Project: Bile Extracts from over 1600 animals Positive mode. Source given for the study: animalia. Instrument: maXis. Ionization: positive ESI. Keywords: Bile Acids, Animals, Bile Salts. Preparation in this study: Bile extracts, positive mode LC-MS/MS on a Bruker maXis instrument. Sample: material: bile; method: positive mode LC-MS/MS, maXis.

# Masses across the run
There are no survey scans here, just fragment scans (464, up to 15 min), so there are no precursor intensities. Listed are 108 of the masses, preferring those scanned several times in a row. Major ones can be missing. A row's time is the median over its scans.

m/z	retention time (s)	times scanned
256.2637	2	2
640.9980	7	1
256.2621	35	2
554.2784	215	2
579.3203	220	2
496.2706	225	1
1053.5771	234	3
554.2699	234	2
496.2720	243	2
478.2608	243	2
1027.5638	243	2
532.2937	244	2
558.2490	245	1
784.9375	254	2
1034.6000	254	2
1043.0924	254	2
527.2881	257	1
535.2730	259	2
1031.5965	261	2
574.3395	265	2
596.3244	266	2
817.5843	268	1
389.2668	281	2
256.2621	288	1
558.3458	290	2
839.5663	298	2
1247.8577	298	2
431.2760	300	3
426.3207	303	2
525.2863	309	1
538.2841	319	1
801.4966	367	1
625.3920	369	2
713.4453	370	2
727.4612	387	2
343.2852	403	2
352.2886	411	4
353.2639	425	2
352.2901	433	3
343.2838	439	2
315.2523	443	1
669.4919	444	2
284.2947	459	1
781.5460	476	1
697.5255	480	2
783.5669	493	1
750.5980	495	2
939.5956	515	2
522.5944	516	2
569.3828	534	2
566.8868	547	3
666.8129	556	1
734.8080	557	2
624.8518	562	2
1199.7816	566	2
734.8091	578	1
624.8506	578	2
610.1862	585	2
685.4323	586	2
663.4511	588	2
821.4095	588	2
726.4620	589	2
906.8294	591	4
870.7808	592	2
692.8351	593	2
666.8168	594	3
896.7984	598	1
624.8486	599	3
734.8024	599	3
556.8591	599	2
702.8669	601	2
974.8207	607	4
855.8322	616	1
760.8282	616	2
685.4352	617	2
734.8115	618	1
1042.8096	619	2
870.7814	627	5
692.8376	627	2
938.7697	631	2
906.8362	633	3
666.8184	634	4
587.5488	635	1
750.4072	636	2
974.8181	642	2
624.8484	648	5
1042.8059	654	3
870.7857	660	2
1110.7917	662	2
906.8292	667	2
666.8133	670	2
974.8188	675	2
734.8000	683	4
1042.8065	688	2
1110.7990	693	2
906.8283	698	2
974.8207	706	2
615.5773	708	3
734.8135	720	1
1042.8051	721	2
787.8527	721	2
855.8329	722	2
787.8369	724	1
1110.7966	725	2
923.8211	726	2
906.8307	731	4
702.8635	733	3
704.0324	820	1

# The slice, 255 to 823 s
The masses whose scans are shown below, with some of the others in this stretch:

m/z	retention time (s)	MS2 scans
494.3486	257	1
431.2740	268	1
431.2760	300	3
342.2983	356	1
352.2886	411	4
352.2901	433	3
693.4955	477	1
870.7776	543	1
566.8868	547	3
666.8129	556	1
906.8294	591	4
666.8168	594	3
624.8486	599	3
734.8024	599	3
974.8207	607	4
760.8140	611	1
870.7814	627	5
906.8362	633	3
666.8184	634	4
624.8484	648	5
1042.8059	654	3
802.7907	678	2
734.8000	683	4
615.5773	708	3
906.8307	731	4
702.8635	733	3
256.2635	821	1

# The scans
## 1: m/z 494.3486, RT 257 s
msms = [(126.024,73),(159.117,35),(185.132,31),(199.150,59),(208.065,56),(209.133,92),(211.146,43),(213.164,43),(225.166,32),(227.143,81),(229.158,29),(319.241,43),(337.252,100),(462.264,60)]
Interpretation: Ion formula probably C28H48NO6+. Likely class: Steroids and steroid derivatives.
Ranked candidates:
CCOC(=O)CNC(=O)CCC(C)C1CCC2C3C(O)CC4CC(O)CCC4(C)C3CC(O)C12C as [M+H]+, p=0.23
C=C(C)C(=O)OC1CCC2(C)C(C1)CC(O)C1C2CC(O)C2(C)C(C(C)CCC(=O)O)CCC12 as [M+NH4]+, p=0.07
CCC(NC(=O)CCC(C)C1CCC2C3C(O)CC4CC(O)CCC4(C)C3CC(O)C12C)C(=O)O as [M+H]+ (in silico), p=0.03
none of these, p=0.67
Peak formulas, by exact mass:
229.158 C16H21O+
227.143 C16H19O+
225.166 C17H21+
213.164 C16H21+
211.146 C16H19+
209.133 C16H17+
199.150 C15H19+
185.132 C14H17+
159.117 C12H15+

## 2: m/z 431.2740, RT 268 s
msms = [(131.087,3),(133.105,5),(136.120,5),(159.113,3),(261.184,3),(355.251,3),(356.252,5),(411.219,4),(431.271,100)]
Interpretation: [M+Na]+ of C24H40O5; a weak lead is cholic acid, CC(CCC(=O)O)C1CCC2C3C(O)CC4CC(O)CCC4(C)C3CC(O)C12C or something close to it. This ion alone may not settle the call.
Peak formulas, by exact mass:
431.271 C24H40NaO5+ precursor
355.251 C20H35O5+

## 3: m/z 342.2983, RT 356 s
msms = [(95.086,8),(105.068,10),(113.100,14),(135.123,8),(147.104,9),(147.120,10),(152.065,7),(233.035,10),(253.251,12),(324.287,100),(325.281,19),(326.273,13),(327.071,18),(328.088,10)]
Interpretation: Ion formula probably C20H40NO3+.
Peak formulas, by exact mass:
324.287 C20H38NO2+
253.251 C17H33O+
95.086 C7H11+

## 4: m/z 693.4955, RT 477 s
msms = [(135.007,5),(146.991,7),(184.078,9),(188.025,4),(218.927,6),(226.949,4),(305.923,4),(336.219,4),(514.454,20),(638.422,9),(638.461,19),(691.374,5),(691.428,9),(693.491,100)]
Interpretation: Ion formula probably C38H70NaO9+. This ion alone may not settle the call.

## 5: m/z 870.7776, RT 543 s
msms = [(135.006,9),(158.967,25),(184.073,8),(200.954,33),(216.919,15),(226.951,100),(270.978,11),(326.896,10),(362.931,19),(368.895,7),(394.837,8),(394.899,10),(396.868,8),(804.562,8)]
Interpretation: Ion formula probably C52H104NO8+. This ion alone may not settle the call. Some main peaks are unassigned, so the spectrum may be mixed.

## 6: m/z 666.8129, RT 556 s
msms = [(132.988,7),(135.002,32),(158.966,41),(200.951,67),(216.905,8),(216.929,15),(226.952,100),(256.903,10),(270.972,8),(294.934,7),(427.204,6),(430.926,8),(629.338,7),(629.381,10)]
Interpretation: Likely inorganic or metal-containing ion.

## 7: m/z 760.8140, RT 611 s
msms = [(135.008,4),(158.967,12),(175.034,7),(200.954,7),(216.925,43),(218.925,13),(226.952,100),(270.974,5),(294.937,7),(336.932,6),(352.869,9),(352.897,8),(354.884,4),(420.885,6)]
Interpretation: Likely salt cluster ion: C10H10O20ClNa12+.

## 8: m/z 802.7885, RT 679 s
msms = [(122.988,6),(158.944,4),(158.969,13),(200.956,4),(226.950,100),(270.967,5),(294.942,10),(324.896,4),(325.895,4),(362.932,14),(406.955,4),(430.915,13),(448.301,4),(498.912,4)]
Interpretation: Likely salt cluster ion: C9H13O20Cl2Na11K+.

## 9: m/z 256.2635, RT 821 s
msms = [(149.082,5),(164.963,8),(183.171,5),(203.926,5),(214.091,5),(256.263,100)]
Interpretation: Ion formula probably C16H34NO+.

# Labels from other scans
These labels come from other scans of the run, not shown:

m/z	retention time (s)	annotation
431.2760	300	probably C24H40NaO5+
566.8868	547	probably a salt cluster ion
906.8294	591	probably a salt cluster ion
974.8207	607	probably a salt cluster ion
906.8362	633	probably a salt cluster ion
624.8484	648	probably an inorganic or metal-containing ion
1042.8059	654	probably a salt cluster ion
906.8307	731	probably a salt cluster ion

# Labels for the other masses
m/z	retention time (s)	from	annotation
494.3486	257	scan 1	tentatively C28H48NO6+
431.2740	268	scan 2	tentatively cholic acid or an isomer, C24H40O5 [M+Na]+
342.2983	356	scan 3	tentatively C20H40NO3+
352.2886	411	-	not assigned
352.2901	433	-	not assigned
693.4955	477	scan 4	tentatively C38H70NaO9+
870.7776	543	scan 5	tentatively C52H104NO8+ (the spectrum may be mixed)
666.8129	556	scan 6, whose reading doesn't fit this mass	not assigned
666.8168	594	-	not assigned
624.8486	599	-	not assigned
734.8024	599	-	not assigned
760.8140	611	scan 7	probably a salt cluster ion
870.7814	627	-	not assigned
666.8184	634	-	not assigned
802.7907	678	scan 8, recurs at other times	probably a salt cluster ion (perhaps background, or a peak's tail)
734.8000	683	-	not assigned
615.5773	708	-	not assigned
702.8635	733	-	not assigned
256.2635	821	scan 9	tentatively C16H34NO+